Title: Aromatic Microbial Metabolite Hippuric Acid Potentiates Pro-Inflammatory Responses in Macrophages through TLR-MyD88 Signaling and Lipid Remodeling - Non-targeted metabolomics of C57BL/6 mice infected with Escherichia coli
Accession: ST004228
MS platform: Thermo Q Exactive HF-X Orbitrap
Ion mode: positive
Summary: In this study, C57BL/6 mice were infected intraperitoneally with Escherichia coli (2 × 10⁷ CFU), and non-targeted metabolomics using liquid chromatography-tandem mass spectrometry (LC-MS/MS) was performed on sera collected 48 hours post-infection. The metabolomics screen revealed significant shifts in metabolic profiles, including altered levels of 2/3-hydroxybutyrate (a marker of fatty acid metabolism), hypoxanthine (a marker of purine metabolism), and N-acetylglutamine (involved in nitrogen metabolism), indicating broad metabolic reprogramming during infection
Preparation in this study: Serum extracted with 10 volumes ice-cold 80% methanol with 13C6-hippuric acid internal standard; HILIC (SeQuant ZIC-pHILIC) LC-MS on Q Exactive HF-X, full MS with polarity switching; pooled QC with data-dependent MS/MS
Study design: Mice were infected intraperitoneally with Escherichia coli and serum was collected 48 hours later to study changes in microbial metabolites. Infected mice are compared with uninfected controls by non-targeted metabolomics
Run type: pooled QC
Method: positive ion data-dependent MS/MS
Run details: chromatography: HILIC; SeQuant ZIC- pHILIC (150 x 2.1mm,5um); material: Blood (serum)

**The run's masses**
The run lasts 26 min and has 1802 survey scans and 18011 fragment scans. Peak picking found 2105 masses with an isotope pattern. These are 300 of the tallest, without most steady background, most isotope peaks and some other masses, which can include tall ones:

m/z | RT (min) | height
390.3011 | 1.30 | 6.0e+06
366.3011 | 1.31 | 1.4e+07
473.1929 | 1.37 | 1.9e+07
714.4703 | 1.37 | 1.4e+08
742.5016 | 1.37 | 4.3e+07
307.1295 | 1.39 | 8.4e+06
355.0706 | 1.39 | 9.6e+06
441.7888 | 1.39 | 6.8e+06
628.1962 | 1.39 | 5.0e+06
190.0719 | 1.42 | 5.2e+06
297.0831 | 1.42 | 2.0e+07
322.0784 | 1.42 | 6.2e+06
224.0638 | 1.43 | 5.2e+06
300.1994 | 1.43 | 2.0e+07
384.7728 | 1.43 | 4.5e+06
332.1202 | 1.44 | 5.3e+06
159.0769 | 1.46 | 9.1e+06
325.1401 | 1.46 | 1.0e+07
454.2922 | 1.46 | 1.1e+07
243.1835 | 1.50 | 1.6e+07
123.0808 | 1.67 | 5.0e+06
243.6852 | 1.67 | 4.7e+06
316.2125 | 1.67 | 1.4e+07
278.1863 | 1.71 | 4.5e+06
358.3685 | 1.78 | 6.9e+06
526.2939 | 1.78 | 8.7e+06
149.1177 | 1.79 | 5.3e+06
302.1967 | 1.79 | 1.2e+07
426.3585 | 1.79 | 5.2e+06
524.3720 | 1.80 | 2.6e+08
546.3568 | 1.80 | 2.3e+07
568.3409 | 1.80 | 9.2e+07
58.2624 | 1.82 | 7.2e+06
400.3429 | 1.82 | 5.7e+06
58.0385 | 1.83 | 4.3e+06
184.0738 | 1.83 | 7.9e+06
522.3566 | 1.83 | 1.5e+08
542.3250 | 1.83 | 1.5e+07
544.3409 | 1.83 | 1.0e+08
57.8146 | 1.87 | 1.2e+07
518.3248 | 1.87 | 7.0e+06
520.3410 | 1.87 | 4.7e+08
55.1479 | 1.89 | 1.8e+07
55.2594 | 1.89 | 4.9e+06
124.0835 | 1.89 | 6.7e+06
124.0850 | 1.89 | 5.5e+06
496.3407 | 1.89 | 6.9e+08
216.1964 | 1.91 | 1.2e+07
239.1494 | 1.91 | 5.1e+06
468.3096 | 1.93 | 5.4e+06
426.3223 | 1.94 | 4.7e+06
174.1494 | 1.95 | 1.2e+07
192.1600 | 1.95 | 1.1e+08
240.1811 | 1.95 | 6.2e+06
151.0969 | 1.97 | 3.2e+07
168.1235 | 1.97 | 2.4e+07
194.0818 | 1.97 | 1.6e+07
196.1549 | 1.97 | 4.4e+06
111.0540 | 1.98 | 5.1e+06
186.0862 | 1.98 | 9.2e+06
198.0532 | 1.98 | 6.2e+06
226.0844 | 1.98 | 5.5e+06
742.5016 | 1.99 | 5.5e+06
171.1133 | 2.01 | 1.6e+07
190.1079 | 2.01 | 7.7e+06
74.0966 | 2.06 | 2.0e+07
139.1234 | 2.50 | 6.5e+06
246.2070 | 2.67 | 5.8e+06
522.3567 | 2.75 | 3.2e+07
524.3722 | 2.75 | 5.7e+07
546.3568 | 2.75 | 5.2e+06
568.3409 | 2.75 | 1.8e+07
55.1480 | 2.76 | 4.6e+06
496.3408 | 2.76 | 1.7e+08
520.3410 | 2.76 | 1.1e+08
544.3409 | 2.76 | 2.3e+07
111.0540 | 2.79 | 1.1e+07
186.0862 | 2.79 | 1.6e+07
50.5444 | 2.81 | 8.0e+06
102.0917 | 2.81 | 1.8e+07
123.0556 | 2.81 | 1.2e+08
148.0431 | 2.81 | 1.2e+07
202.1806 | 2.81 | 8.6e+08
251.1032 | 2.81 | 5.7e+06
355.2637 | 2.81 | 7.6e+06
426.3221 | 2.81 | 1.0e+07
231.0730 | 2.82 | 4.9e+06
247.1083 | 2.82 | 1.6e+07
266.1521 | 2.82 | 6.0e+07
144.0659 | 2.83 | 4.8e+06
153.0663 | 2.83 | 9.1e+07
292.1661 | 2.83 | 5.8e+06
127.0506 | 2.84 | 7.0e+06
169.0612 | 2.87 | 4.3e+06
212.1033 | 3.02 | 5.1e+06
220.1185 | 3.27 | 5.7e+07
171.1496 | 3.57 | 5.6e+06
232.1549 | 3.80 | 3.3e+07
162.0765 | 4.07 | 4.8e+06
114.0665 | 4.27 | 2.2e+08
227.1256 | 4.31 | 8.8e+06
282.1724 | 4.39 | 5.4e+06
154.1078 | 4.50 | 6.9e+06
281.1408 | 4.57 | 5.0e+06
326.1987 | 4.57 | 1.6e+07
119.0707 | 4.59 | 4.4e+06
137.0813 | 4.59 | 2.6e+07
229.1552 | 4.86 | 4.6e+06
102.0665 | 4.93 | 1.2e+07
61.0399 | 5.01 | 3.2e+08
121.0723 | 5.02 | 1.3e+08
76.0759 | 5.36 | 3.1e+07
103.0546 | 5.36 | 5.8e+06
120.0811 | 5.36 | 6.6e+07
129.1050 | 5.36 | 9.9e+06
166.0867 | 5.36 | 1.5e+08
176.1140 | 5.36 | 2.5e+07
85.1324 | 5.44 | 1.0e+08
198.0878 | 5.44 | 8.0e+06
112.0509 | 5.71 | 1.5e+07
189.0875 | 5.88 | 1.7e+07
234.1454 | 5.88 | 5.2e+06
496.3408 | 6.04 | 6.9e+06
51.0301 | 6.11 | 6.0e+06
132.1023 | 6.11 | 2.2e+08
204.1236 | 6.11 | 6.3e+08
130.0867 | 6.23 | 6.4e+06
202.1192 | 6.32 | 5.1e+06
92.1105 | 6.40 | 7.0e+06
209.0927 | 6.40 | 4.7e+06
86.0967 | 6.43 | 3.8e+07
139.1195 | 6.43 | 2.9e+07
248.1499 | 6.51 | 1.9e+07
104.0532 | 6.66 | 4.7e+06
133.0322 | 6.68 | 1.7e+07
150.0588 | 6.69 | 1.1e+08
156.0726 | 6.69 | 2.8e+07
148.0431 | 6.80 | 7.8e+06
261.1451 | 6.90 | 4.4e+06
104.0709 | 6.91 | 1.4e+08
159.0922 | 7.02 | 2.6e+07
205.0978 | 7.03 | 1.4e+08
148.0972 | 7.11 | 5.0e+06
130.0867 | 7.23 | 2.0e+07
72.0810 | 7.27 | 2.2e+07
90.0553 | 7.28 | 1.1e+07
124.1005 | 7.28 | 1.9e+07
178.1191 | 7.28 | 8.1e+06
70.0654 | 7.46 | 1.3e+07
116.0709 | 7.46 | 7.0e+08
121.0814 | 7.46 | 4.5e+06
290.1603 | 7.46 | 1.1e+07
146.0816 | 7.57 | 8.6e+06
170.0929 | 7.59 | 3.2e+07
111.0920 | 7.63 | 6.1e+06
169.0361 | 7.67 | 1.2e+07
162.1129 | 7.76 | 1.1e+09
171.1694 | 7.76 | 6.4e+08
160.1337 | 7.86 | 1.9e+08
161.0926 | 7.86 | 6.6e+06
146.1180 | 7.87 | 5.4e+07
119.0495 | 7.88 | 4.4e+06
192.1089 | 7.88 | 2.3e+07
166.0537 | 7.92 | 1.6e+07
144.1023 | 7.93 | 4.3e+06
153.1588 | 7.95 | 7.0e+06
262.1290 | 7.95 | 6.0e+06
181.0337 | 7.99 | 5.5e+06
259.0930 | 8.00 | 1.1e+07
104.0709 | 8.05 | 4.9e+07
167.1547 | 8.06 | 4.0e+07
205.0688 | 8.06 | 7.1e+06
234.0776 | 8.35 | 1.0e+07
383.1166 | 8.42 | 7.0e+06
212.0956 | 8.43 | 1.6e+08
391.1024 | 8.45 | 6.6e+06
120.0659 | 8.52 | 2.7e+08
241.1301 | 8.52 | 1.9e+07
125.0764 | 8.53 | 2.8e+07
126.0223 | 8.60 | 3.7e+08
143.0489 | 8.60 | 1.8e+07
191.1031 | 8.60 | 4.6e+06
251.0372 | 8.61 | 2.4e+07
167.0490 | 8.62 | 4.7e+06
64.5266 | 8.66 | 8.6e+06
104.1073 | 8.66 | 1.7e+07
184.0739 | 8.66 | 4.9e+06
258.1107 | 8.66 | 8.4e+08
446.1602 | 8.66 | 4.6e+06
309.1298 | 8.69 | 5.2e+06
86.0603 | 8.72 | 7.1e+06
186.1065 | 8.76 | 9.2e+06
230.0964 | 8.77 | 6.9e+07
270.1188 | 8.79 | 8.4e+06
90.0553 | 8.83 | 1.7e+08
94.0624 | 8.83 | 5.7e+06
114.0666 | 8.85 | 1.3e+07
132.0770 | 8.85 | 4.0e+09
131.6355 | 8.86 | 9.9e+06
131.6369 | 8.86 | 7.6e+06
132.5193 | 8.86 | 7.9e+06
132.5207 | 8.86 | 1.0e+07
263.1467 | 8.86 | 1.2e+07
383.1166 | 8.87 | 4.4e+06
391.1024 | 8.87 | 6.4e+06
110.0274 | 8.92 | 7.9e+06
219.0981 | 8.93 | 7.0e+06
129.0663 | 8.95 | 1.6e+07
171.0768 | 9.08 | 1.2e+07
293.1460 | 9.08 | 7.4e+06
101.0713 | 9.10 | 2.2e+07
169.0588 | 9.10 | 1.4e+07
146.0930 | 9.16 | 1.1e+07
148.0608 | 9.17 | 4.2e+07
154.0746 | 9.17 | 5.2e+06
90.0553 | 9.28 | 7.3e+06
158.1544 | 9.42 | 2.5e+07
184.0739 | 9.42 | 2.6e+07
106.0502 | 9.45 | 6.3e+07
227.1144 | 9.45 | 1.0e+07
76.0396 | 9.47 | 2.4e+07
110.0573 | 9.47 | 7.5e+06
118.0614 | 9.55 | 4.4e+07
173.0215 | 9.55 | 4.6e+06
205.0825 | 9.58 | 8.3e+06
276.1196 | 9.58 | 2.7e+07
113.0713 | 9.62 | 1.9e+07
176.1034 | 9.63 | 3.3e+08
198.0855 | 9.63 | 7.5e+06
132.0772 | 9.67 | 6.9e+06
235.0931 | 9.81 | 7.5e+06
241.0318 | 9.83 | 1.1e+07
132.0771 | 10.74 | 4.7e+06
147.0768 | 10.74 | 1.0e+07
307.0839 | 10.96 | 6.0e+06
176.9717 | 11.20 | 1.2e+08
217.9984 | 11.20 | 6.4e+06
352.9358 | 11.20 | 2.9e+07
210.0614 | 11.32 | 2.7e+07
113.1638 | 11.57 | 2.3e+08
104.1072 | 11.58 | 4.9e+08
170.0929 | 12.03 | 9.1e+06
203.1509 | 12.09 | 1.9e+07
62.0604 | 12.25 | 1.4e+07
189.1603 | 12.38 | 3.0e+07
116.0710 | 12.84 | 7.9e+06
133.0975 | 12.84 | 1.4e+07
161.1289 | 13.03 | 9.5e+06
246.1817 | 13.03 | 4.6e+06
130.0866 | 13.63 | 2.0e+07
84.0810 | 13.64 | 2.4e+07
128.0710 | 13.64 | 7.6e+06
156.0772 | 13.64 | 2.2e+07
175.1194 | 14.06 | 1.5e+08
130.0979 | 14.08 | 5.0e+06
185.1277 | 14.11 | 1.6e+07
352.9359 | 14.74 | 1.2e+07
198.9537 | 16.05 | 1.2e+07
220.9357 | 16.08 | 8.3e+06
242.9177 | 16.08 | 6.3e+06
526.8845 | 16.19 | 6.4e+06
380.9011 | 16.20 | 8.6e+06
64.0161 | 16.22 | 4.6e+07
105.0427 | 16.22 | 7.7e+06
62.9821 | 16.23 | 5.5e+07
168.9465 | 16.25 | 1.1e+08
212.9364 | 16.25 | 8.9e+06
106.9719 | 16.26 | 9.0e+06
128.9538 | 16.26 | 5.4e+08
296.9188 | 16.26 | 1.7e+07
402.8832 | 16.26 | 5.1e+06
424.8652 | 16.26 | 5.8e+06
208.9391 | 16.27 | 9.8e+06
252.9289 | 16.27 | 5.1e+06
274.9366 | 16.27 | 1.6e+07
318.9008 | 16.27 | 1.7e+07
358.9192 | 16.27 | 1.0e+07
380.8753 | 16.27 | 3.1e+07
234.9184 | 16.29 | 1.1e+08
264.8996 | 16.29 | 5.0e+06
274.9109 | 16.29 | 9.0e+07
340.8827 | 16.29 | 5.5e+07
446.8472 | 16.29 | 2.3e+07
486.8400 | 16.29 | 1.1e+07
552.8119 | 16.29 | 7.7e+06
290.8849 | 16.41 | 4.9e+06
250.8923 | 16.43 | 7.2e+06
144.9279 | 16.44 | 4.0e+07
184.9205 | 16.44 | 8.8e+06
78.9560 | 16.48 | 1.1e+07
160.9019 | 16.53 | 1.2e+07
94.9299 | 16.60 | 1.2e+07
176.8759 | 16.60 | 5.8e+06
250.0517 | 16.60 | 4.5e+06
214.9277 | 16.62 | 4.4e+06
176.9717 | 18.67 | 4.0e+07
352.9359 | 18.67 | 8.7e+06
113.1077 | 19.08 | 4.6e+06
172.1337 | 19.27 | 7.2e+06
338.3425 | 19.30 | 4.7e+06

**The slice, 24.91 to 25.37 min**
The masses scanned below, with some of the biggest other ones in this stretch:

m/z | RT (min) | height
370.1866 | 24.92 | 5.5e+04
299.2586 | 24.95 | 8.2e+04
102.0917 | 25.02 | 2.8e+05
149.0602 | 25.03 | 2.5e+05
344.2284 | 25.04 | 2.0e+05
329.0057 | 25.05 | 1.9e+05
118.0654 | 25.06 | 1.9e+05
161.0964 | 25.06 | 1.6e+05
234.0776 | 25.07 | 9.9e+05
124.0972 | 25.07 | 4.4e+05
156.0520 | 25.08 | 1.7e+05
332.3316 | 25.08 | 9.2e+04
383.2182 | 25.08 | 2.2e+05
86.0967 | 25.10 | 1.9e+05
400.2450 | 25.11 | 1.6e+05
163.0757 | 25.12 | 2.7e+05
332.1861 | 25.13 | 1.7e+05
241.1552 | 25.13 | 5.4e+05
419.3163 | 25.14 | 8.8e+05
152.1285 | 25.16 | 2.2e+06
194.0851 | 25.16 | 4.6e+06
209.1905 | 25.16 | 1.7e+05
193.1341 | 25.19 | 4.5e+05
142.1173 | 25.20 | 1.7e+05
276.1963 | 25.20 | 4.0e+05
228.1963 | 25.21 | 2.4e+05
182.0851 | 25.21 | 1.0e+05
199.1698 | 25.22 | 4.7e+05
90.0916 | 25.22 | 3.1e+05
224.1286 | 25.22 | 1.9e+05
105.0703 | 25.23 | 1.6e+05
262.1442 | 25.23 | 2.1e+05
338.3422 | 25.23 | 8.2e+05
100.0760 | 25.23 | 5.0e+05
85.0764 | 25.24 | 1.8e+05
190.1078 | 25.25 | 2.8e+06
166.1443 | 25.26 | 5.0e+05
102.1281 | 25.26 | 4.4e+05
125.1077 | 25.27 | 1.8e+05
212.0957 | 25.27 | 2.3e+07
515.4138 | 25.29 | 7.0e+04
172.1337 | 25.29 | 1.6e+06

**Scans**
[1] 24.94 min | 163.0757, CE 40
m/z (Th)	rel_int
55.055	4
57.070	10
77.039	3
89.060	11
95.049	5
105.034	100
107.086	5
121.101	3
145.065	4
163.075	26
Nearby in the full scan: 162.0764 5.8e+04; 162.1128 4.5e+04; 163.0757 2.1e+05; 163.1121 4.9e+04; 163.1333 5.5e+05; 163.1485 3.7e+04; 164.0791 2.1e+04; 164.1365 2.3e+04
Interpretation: The ion is C10H11O2+.
Annotated peaks:
  55.055 C4H7+
  95.049 C6H7O+ (C4H4O lost)
  105.034 C7H5O+ (C3H6O lost)
  107.086 C8H11+ (C2O2 lost)
  163.075 precursor
Candidates for C10H10O2 [M+H]+, with the chance of each:
  Benzoylacetone, CC(=O)CC(=O)c1ccccc1 (0.48)
  Allyl benzoate, C=CCOC(=O)c1ccccc1 (0.10)
  not listed (0.42)

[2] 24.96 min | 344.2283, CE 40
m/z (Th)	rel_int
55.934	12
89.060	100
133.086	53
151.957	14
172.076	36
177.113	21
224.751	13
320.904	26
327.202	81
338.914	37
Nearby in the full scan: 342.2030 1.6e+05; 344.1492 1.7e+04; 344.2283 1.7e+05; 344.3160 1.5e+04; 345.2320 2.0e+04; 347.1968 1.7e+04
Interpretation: heptaethylene glycol, OCCOCCOCCOCCOCCOCCOCCO or a close isomer (C14H30O8, [M+NH4]+). Class: Organooxygen compounds.
Annotated peaks:
  89.060 C4H9O2+
  133.086 C6H13O3+
  177.113 C8H17O4+
  327.202 C14H31O8+ (NH3 lost)
Candidates for C14H30O8 [M+NH4]+, with the chance of each:
  heptaethylene glycol, OCCOCCOCCOCCOCCOCCOCCO (0.45)
  not listed (0.55)

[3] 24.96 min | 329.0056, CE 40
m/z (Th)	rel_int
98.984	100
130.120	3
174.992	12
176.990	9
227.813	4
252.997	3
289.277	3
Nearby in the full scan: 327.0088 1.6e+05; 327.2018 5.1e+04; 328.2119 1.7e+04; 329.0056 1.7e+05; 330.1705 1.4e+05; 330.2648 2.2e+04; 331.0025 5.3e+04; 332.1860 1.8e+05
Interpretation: Tentative composition C9H19Cl3O4P+. The selected precursor is its M+2 isotope peak.

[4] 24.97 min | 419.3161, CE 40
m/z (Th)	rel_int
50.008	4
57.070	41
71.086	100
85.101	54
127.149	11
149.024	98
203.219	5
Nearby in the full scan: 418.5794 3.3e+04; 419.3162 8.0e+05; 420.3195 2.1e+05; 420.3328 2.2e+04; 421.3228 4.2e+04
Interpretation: Ion C26H43O4+, likely [M+H]+ of C26H42O4; structure open. Class: Benzene and substituted derivatives.
Annotated peaks:
  57.070 C4H9+
  71.086 C5H11+
  85.101 C6H13+
  127.149 C9H19+
  149.024 C8H5O3+

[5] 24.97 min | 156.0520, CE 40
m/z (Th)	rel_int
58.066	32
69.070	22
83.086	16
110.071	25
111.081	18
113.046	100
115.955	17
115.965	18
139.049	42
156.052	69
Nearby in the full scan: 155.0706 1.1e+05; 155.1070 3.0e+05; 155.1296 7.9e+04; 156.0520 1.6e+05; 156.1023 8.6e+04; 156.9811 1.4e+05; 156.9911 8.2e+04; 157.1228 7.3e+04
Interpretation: Tentative composition C4H6N5O2+. The call may need more than this one scan. The spectrum may be mixed.

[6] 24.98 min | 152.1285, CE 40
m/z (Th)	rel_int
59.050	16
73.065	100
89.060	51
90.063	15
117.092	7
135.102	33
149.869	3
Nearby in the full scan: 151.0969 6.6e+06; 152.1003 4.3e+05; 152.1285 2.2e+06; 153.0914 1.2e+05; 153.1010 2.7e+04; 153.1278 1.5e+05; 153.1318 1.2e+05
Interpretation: Ion C6H18NO3+, likely [M+NH4]+ of C6H14O3; structure open. Class: Organooxygen compounds.
Annotated peaks:
  59.050 C3H7O+
  73.065 C4H9O+
  89.060 C4H9O2+
  117.092 C6H13O2+ (H2O + NH3 lost)
  135.102 C6H15O3+ (NH3 lost)
Candidates for C6H14O3 [M+NH4]+, with the chance of each:
  2-(2-Ethoxyethoxy)ethanol, CCOCCOCCO (0.60)
  not listed (0.40)

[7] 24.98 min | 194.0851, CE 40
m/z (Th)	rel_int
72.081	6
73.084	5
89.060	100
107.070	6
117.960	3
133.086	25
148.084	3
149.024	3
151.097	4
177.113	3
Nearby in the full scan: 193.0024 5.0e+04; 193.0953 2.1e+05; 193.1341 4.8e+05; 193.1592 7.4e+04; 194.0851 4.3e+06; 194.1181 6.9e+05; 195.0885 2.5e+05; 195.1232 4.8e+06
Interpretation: Tentative composition C7H16NO3S+.
Annotated peaks:
  72.081 C4H10N+
  89.060 C4H9O2+
  107.070 C4H11O3+ (C3H5NS lost)
  133.086 C6H13O3+ (CH3NS lost)

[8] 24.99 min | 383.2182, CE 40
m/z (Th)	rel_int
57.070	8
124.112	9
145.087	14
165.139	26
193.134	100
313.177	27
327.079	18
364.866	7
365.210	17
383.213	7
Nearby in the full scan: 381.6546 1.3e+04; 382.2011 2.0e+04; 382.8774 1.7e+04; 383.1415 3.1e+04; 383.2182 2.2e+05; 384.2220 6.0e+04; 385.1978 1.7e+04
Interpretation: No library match. Formula candidates: C19H31N2O6+, score 0.88. If right, neutral C19H30N2O6, [M+H]+. Assuming C19H31N2O6+: assigned ions: 313.177 C15H25N2O5+, 193.134 C11H17N2O+, 165.139 C10H17N2+, 145.087 C7H13O3+, 124.112 C8H14N+, 57.070 C4H9+.

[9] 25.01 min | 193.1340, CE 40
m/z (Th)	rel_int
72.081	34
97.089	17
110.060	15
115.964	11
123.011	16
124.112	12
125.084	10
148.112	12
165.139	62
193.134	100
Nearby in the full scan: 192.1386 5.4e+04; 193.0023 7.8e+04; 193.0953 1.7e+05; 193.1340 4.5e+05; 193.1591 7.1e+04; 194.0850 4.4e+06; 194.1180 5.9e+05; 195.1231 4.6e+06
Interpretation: The ion is C11H17N2O+.
Annotated peaks:
  72.081 C4H10N+
  110.060 C6H8NO+ (C5H9N lost)
  124.112 C8H14N+ (C3H3NO lost)
  148.112 C10H14N+ (CH3NO lost)
  165.139 C10H17N2+ (CO lost)
  193.134 precursor

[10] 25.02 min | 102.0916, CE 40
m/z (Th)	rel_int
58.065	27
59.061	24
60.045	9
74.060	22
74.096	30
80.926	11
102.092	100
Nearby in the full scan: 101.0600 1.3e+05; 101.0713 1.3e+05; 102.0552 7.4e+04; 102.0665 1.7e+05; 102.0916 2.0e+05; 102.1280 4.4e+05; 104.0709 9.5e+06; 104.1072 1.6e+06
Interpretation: The ion is C5H12NO+.
Annotated peaks:
  58.065 C3H8N+ (C2H4O lost)
  60.045 C2H6NO+ (C3H6 lost)
  74.060 C3H8NO+ (C2H4 lost)
  74.096 C4H12N+ (CO lost)
  102.092 precursor

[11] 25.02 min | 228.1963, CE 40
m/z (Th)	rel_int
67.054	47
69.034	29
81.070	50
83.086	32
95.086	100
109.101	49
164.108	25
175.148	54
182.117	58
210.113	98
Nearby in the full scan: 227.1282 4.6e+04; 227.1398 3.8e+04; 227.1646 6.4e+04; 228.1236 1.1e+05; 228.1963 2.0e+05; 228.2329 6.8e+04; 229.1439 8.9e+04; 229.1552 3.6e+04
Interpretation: The ion is C13H26NO2+.
Annotated peaks:
  67.054 C5H7+
  69.034 C4H5O+
  81.070 C6H9+
  83.086 C6H11+
  95.086 C7H11+
  109.101 C8H13+
  175.148 C13H19+ (2 H2O + NH3 lost)
Candidates for C13H25NO2 [M+H]+, with the chance of each:
  13-aminotridec-8-enoic acid, NCCCCC=CCCCCCCC(=O)O (0.12)
  not listed (0.88)

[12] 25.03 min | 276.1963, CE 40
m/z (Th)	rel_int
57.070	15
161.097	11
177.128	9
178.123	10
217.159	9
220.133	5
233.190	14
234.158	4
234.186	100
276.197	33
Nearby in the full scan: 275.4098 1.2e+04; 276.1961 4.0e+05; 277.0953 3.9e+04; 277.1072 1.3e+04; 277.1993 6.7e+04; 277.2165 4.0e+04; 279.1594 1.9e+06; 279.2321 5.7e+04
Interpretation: The ion is C17H26NO2+.
Annotated peaks:
  57.070 C4H9+
  161.097 C11H13O+
  177.128 C12H17O+ (C5H9NO lost)
  178.123 C11H16NO+ (C6H10O lost)
  217.159 C15H21O+ (C2H5NO lost)
  220.133 C13H18NO2+ (C4H8 lost)
  233.190 C16H25O+ (HNCO lost)
  234.186 C15H24NO+ (C2H2O lost)
  276.197 precursor

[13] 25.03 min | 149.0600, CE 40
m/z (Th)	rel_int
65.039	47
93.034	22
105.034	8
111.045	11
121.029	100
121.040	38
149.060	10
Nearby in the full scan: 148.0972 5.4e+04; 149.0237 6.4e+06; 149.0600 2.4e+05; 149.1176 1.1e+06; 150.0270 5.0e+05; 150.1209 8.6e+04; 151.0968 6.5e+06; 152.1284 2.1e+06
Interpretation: The ion is C9H9O2+.
Annotated peaks:
  65.039 C5H5+ (C4H4O2 lost)
  93.034 C6H5O+ (C3H4O lost)
  105.034 C7H5O+ (C2H4O lost)
  111.045 C6H7O2+ (C3H2 lost)
  121.029 C7H5O2+ (C2H4 lost)
  149.060 precursor
Candidates for C9H10O3 [M+H-H2O]+, with the chance of each:
  Ethyl salicylate, CCOC(=O)c1ccccc1O (0.11)
  2-Ethoxybenzoic acid, CCOc1ccccc1C(=O)O (0.03)
  not listed (0.86)

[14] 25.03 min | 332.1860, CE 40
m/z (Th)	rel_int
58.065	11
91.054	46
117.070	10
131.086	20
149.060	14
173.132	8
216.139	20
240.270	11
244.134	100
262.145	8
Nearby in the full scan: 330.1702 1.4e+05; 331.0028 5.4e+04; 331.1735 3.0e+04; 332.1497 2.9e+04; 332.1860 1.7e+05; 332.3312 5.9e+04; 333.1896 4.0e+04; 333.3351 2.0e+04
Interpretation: The ion is C19H26NO4+.
Annotated peaks:
  58.065 C3H8N+
  91.054 C7H7+
  117.070 C9H9+
  131.086 C10H11+
  149.060 C9H9O2+
  173.132 C13H17+
  216.139 C14H18NO+
  244.134 C15H18NO2+ (C4H8O2 lost)
  262.145 C15H20NO3+ (C4H6O lost)

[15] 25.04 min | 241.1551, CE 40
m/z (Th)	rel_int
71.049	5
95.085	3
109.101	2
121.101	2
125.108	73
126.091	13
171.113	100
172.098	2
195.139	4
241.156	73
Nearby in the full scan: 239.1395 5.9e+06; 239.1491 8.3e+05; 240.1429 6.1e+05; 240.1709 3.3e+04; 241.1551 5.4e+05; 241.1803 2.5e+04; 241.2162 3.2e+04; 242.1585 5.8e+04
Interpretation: The ion is C12H21N2O3+. Class: Carboxylic acids and derivatives.
Annotated peaks:
  71.049 C4H7O+
  125.108 C7H13N2+
  126.091 C7H12NO+
  171.113 C8H15N2O2+ (C4H6O lost)
  241.156 precursor

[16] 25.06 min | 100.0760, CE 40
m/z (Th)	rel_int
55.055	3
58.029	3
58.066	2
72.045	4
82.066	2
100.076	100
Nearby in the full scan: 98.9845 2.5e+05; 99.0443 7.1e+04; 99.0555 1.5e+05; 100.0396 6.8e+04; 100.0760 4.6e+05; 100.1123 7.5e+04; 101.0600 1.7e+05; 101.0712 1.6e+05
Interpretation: The ion is C5H10NO+.
Annotated peaks:
  55.055 C4H7+ (CH3NO lost)
  58.029 C2H4NO+ (C3H6 lost)
  58.066 C3H8N+ (C2H2O lost)
  72.045 C3H6NO+ (C2H4 lost)
  82.066 C5H8N+ (H2O lost)
  100.076 precursor

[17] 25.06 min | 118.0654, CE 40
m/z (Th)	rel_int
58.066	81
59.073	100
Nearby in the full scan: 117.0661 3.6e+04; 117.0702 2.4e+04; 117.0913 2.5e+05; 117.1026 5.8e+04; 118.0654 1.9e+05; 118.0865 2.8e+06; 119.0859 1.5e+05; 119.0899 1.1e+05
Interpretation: The ion is C8H8N+. The spectrum may be mixed.

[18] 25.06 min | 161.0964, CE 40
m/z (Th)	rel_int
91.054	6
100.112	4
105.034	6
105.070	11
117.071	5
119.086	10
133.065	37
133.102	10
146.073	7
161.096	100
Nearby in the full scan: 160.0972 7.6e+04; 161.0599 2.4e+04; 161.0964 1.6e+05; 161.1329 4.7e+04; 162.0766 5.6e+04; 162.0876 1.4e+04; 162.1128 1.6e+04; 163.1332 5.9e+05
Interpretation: The ion is C11H13O+. Possibly formed in the source.
Annotated peaks:
  91.054 C7H7+ (C4H6O lost)
  105.034 C7H5O+ (C4H8 lost)
  105.070 C8H9+ (C3H4O lost)
  117.071 C9H9+ (C2H4O lost)
  119.086 C9H11+ (C2H2O lost)
  133.065 C9H9O+ (C2H4 lost)
  133.102 C10H13+ (CO lost)
  146.073 C10H10O+•
  161.096 precursor

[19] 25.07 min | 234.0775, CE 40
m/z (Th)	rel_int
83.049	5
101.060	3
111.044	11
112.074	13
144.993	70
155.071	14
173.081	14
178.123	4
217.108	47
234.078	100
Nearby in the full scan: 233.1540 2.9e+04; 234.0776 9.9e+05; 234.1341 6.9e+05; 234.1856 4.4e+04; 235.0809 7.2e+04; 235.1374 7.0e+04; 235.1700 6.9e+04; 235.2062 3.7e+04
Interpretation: Ion C7H17NNaO4S+, likely [M+Na]+ of C7H17NO4S; structure open. Class: Organic sulfonic acids and derivatives.
Annotated peaks:
  83.049 C5H7O+
  101.060 C5H9O2+
  111.044 C6H7O2+
  112.074 C4H11NNaO+
  144.993 C3H6NaO3S+ (C4H11NO lost)
  234.078 precursor
Candidates for C7H17NO4S [M+Na]+, with the chance of each:
  C[N+](C)(CCO)CCCS(=O)(=O)[O-] (0.35)
  not listed (0.65)

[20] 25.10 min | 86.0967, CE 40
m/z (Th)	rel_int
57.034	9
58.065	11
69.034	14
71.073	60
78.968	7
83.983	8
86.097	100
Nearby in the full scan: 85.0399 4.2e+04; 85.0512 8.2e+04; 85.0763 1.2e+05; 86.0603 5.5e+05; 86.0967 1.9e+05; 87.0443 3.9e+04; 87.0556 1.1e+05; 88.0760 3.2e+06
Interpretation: The ion is C5H12N+. Class: Organonitrogen compounds.
Annotated peaks:
  58.065 C3H8N+ (C2H4 lost)
  86.097 precursor
Candidates, with the chance of each:
  n,n,n-trimethylethenaminium, C=C[N+](C)(C)C as [M]+ (0.21)
  1,1-dimethylazetidin-1-ium, C[N+]1(C)CCC1 as [M]+ (0.05)
  2-ethyl-1-methylaziridine, CCC1CN1C as [M+H]+ (0.04)
  not listed (0.70)

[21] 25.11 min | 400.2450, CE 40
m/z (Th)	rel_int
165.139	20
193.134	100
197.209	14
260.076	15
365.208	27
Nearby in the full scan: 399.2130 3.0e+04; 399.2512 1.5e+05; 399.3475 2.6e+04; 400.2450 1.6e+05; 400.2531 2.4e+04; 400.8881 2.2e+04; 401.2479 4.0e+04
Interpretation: Tentative composition C19H34N3O6+.
Annotated peaks:
  165.139 C10H17N2+
  193.134 C11H17N2O+
  365.208 C19H29N2O5+ (H2O + NH3 lost)

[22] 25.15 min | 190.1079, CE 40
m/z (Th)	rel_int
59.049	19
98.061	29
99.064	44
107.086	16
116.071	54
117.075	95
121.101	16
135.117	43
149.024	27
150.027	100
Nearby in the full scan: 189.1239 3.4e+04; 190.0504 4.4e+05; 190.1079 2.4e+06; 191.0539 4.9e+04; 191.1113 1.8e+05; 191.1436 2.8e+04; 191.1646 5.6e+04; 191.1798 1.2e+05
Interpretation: Tentative composition C8H16NO4+. Some main peaks are unassigned, so the spectrum may be mixed.

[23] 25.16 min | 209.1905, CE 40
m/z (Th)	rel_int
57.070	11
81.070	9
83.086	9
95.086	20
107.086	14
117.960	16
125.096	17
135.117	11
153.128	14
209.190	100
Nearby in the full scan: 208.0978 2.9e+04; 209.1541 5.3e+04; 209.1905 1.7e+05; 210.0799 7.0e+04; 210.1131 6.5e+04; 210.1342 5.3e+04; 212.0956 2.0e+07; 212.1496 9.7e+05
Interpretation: The ion is C14H25O+.
Annotated peaks:
  57.070 C4H9+
  81.070 C6H9+
  83.086 C6H11+
  95.086 C7H11+
  107.086 C8H11+
  125.096 C8H13O+ (C6H12 lost)
  135.117 C10H15+ (C4H10O lost)
  153.128 C10H17O+ (C4H8 lost)
  209.190 precursor

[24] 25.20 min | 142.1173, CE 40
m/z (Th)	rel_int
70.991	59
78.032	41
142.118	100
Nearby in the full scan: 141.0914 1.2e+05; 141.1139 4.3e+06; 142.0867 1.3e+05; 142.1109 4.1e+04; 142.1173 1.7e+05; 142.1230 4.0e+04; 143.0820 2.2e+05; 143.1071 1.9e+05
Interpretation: Tentative composition C6H13N4+. The selected precursor is its M+1 isotope peak. The spectrum may be mixed.

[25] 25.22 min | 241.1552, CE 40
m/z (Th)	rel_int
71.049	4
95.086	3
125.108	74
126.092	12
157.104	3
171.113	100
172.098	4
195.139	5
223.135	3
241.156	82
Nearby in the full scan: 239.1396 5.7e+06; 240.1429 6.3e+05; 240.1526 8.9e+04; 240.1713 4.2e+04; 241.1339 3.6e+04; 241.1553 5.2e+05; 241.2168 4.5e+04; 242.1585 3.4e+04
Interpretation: The ion is C12H21N2O3+. Class: Carboxylic acids and derivatives.
Annotated peaks:
  125.108 C7H13N2+
  126.092 C7H12NO+
  171.113 C8H15N2O2+ (C4H6O lost)
  172.098 C8H14NO3+ (C4H7N lost)
  241.156 precursor

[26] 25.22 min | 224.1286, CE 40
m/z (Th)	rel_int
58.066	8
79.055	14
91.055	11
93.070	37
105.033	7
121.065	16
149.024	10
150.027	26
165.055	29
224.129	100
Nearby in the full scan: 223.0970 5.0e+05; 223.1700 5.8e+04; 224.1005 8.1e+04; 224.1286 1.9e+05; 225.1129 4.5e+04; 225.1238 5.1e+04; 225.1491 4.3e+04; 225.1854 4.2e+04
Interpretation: The ion is C12H18NO3+.
Annotated peaks:
  58.066 C3H8N+
  79.055 C6H7+
  91.055 C7H7+
  93.070 C7H9+
  105.033 C7H5O+
  121.065 C8H9O+
  165.055 C9H9O3+ (C3H9N lost)
  224.129 precursor
Candidates for C12H18NO3 [M]+, with the chance of each:
  tyrosine betaine, C[N+](C)(C)C(Cc1ccc(O)cc1)C(=O)O (0.10)
  C[N+](C)(C)CC(OC(=O)O)c1ccccc1 (in silico) (0.05)
  not listed (0.85)

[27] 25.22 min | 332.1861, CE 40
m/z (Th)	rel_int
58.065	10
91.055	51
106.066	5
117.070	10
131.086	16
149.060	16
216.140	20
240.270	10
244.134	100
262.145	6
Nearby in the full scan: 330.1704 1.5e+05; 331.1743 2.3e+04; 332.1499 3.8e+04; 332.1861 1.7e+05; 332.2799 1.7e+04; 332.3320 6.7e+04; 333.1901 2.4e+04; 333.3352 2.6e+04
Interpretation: The ion is C19H26NO4+.
Annotated peaks:
  58.065 C3H8N+
  91.055 C7H7+
  106.066 C7H8N+
  117.070 C9H9+
  131.086 C10H11+
  149.060 C9H9O2+
  216.140 C14H18NO+
  244.134 C15H18NO2+ (C4H8O2 lost)
  262.145 C15H20NO3+ (C4H6O lost)

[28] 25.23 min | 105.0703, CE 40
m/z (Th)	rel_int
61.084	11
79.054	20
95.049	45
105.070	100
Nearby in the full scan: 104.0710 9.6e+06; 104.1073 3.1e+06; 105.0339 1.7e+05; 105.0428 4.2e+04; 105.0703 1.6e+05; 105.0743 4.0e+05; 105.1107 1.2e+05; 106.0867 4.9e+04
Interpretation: The ion is C8H9+. The spectrum may be mixed.

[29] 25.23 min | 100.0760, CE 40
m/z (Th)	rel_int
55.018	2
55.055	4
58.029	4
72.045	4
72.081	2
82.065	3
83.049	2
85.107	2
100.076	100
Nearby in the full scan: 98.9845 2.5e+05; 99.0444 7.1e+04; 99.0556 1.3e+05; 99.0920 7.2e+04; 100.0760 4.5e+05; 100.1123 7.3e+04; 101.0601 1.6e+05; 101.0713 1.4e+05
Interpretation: The ion is C5H10NO+.
Annotated peaks:
  55.018 C3H3O+ (C2H7N lost)
  55.055 C4H7+ (CH3NO lost)
  58.029 C2H4NO+ (C3H6 lost)
  72.045 C3H6NO+ (C2H4 lost)
  72.081 C4H10N+ (CO lost)
  82.065 C5H8N+ (H2O lost)
  83.049 C5H7O+ (NH3 lost)
  100.076 precursor

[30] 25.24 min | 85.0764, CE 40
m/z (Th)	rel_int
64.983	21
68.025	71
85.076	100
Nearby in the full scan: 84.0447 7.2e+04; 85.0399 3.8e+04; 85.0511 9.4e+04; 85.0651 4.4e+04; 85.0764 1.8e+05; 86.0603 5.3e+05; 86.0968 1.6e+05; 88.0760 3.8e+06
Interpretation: The ion is C4H9N2+. Possibly formed in the source. The spectrum may be mixed.

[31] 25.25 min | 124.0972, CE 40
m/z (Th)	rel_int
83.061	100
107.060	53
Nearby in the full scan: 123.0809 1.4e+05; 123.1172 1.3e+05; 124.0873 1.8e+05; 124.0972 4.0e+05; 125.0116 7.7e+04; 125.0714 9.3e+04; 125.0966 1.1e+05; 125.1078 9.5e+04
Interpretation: Tentative composition C4H14NO3+. Another ion of the same compound would help confirm this.

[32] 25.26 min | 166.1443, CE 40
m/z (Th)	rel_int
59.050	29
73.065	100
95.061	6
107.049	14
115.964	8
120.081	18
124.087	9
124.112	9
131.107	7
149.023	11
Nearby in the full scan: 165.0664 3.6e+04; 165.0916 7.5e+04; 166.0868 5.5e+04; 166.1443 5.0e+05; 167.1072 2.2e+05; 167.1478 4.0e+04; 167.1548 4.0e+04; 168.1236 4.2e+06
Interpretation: Ion C7H20NO3+, likely [M+NH4]+ of C7H16O3; structure open. Class: Organooxygen compounds.
Annotated peaks:
  59.050 C3H7O+
  73.065 C4H9O+
  131.107 C7H15O2+ (H2O + NH3 lost)
Candidates for C7H16O3 [M+NH4]+, with the chance of each:
  1-(1-methoxypropan-2-yloxy)propan-2-ol, COCC(C)OCC(C)O (0.14)
  1-(2-methoxypropoxy)propan-2-ol, COC(C)COCC(C)O (0.04)
  2-(1-methoxypropan-2-yloxy)propan-1-ol, COCC(C)OC(C)CO (0.04)
  1-ethoxy-2-(2-methoxyethoxy)ethane, CCOCCOCCOC (0.03)
  not listed (0.75)

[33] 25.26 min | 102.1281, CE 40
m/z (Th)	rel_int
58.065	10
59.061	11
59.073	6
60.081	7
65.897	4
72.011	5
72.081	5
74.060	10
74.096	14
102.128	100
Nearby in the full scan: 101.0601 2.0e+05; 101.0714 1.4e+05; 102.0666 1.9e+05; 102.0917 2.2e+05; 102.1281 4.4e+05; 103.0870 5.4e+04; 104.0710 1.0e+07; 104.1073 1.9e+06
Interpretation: The ion is C6H16N+. Class: Organonitrogen compounds.
Annotated peaks:
  58.065 C3H8N+ (C3H8 lost)
  60.081 C3H10N+ (C3H6 lost)
  72.081 C4H10N+ (C2H6 lost)
  74.096 C4H12N+ (C2H4 lost)
  102.128 precursor

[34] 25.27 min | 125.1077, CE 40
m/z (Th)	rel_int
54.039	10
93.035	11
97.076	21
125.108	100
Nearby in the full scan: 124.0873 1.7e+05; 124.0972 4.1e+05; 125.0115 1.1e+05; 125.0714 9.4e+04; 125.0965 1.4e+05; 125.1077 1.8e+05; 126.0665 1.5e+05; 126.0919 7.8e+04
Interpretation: The ion is C7H13N2+.
Annotated peaks:
  97.076 C5H9N2+ (C2H4 lost)
  125.108 precursor

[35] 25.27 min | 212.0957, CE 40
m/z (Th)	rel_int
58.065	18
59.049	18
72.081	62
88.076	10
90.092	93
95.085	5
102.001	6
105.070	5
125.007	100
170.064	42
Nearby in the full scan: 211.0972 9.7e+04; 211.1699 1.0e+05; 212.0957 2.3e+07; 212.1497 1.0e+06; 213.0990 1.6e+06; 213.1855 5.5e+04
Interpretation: Ion C7H18NO4S+, likely [M+H]+ of C7H17NO4S; structure open. Class: Organic sulfonic acids and derivatives.
Annotated peaks:
  58.065 C3H8N+
  59.049 C3H7O+
  72.081 C4H10N+
  88.076 C4H10NO+
  90.092 C4H12NO+
  95.085 C7H11+
  102.001 C3H4NOS+
Candidates for C7H17NO4S [M+H]+, with the chance of each:
  C[N+](C)(CCO)CCCS(=O)(=O)[O-] (0.34)
  CCN(CCO)CCCS(=O)(=O)O (in silico) (0.04)
  not listed (0.62)

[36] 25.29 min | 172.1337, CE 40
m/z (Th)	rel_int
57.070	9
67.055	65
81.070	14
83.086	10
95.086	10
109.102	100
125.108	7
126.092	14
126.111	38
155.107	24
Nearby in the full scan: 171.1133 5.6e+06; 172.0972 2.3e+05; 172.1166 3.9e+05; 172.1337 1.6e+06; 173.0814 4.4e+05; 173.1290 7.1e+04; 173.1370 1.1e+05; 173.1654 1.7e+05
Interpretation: The ion is C9H18NO2+.
Annotated peaks:
  57.070 C4H9+
  67.055 C5H7+
  81.070 C6H9+ (C3H9NO2 lost)
  83.086 C6H11+ (C3H7NO2 lost)
  95.086 C7H11+ (C2H7NO2 lost)
  109.102 C8H13+ (CH5NO2 lost)
  155.107 C9H15O2+ (NH3 lost)

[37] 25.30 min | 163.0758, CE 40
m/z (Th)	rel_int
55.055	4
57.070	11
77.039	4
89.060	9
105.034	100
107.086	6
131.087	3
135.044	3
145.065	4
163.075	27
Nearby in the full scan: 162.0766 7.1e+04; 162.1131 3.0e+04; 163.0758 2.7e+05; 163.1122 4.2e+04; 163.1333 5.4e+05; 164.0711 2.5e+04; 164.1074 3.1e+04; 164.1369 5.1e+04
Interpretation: The ion is C10H11O2+.
Annotated peaks:
  55.055 C4H7+
  105.034 C7H5O+ (C3H6O lost)
  107.086 C8H11+ (C2O2 lost)
  145.065 C10H9O+ (H2O lost)
  163.075 precursor
Candidates for C10H10O2 [M+H]+, with the chance of each:
  Allyl benzoate, C=CCOC(=O)c1ccccc1 (0.20)
  Benzoylacetone, CC(=O)CC(=O)c1ccccc1 (0.10)
  cyclopropyl benzoate, O=C(OC1CC1)c1ccccc1 (0.06)
  not listed (0.64)

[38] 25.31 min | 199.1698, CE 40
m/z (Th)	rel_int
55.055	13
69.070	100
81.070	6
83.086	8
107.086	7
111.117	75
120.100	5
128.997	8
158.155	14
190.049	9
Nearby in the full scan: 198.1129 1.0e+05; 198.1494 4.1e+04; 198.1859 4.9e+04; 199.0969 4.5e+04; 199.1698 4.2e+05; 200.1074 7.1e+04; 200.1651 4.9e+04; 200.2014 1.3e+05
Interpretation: The ion is C12H23O2+.
Annotated peaks:
  55.055 C4H7+
  69.070 C5H9+
  81.070 C6H9+
  83.086 C6H11+
  107.086 C8H11+
  111.117 C8H15+ (C4H8O2 lost)

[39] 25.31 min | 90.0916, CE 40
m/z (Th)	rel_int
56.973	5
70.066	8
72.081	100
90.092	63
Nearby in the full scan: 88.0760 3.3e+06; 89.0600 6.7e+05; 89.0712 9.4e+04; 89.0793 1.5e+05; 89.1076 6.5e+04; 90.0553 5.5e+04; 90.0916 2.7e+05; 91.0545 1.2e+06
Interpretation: The ion is C4H12NO+. Possibly formed in the source.
Annotated peaks:
  72.081 C4H10N+ (H2O lost)
  90.092 precursor

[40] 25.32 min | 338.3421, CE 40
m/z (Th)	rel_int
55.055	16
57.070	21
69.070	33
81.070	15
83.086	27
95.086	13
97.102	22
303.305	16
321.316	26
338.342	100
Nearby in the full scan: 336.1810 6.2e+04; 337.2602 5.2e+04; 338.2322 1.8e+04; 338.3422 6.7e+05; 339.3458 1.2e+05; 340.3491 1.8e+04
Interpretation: Lipid FA 22:1 amide (C22H43NO, [M+H]+), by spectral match. Compound class: fatty acid amide.
Annotated peaks:
  55.055 C4H7+
  57.070 C4H9+
  69.070 C5H9+
  81.070 C6H9+
  83.086 C6H11+
  95.086 C7H11+
  97.102 C7H13+
  303.305 C22H39+ (H2O + NH3 lost)
  321.316 C22H41O+ (NH3 lost)
  338.342 precursor

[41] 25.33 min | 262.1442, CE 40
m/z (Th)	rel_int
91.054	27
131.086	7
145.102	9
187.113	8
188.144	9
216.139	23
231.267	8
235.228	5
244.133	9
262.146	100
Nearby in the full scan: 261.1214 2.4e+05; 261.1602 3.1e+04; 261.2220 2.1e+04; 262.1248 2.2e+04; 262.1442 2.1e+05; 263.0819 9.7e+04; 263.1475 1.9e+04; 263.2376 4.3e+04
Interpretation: Ion C15H20NO3+, likely [M+H]+ of C15H19NO3; structure open.
Annotated peaks:
  91.054 C7H7+
  131.086 C10H11+
  145.102 C11H13+
  187.113 C13H15O+ (C2H5NO2 lost)
  188.144 C13H18N+ (C2H2O3 lost)
  216.139 C14H18NO+ (CH2O2 lost)
  244.133 C15H18NO2+ (H2O lost)
  262.146 precursor

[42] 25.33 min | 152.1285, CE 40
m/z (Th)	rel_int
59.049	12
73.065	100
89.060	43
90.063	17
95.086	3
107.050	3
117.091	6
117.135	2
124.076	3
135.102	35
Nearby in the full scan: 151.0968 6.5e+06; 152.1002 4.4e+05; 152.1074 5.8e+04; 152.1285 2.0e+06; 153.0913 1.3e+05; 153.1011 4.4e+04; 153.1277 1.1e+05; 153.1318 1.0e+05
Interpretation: Ion C6H18NO3+, likely [M+NH4]+ of C6H14O3; structure open. Class: Organooxygen compounds.
Annotated peaks:
  59.049 C3H7O+
  73.065 C4H9O+
  89.060 C4H9O2+
  117.091 C6H13O2+ (H2O + NH3 lost)
  135.102 C6H15O3+ (NH3 lost)
Candidates for C6H14O3 [M+NH4]+, with the chance of each:
  2-(2-Ethoxyethoxy)ethanol, CCOCCOCCO (0.60)
  not listed (0.40)

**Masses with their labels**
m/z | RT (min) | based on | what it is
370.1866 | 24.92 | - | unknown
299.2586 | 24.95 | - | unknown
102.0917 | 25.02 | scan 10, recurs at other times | C5H12NO+ (perhaps background, or a peak's tail)
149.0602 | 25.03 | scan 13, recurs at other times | C9H9O2+ (perhaps background, or a peak's tail)
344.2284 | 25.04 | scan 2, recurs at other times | heptaethylene glycol or an isomer, C14H30O8 [M+NH4]+, usually a lab contaminant (perhaps background, or a peak's tail)
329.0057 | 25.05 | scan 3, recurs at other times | perhaps an isotope peak of C9H19Cl3O4P+ (perhaps background, or a peak's tail)
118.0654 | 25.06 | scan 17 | probably C8H8N+ (the spectrum may be mixed)
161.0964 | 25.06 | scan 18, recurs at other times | C11H13O+ (perhaps background, or a peak's tail)
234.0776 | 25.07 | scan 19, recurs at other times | probably C7H17NO4S [M+Na]+ (perhaps background, or a peak's tail)
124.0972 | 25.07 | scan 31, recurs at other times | tentatively C4H14NO3+ (perhaps background, or a peak's tail)
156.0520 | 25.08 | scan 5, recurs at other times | tentatively C4H6N5O2+ (the spectrum may be mixed) (perhaps background, or a peak's tail)
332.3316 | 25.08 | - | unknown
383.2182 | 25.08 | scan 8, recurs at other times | unknown (perhaps background, or a peak's tail)
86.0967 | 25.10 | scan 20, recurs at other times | C5H12N+ (perhaps background, or a peak's tail)
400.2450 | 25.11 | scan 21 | tentatively C19H34N3O6+
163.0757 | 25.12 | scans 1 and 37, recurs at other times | C10H11O2+ (perhaps background, or a peak's tail)
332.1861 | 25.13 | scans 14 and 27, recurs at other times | C19H26NO4+ (perhaps background, or a peak's tail)
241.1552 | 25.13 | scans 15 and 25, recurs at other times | C12H21N2O3+ (perhaps background, or a peak's tail)
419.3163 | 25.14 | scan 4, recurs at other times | probably C26H42O4 [M+H]+ (perhaps background, or a peak's tail)
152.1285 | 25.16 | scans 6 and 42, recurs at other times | probably C6H14O3 [M+NH4]+ (perhaps background, or a peak's tail)
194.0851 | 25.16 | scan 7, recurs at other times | tentatively C7H16NO3S+ (perhaps background, or a peak's tail)
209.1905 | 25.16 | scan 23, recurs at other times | C14H25O+ (perhaps background, or a peak's tail)
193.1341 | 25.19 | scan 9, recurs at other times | C11H17N2O+ (perhaps background, or a peak's tail)
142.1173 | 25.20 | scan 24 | perhaps an isotope peak of C6H13N4+
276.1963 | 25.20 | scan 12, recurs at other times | C17H26NO2+ (perhaps background, or a peak's tail)
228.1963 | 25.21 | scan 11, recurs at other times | C13H26NO2+ (perhaps background, or a peak's tail)
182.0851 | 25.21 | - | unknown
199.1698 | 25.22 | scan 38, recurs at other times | C12H23O2+ (perhaps background, or a peak's tail)
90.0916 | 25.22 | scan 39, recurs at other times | C4H12NO+ (perhaps background, or a peak's tail)
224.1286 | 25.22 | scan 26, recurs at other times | C12H18NO3+ (perhaps background, or a peak's tail)
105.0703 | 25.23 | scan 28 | probably C8H9+ (the spectrum may be mixed)
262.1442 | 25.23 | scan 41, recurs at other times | probably C15H19NO3 [M+H]+ (perhaps background, or a peak's tail)
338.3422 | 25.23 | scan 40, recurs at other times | putatively FA 22:1 amide, C22H43NO [M+H]+, usually a lab contaminant (perhaps background, or a peak's tail)
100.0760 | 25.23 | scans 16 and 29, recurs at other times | C5H10NO+ (perhaps background, or a peak's tail)
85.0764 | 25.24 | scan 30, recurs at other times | probably C4H9N2+ (the spectrum may be mixed) (perhaps background, or a peak's tail)
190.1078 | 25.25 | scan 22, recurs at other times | tentatively C8H16NO4+ (the spectrum may be mixed) (perhaps background, or a peak's tail)
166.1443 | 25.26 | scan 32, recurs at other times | probably C7H16O3 [M+NH4]+ (perhaps background, or a peak's tail)
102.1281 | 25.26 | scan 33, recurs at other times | C6H16N+ (perhaps background, or a peak's tail)
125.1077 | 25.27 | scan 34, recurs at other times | C7H13N2+ (perhaps background, or a peak's tail)
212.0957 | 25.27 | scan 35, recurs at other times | probably C7H17NO4S [M+H]+ (perhaps background, or a peak's tail)
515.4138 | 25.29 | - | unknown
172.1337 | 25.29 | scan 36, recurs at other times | C9H18NO2+ (perhaps background, or a peak's tail)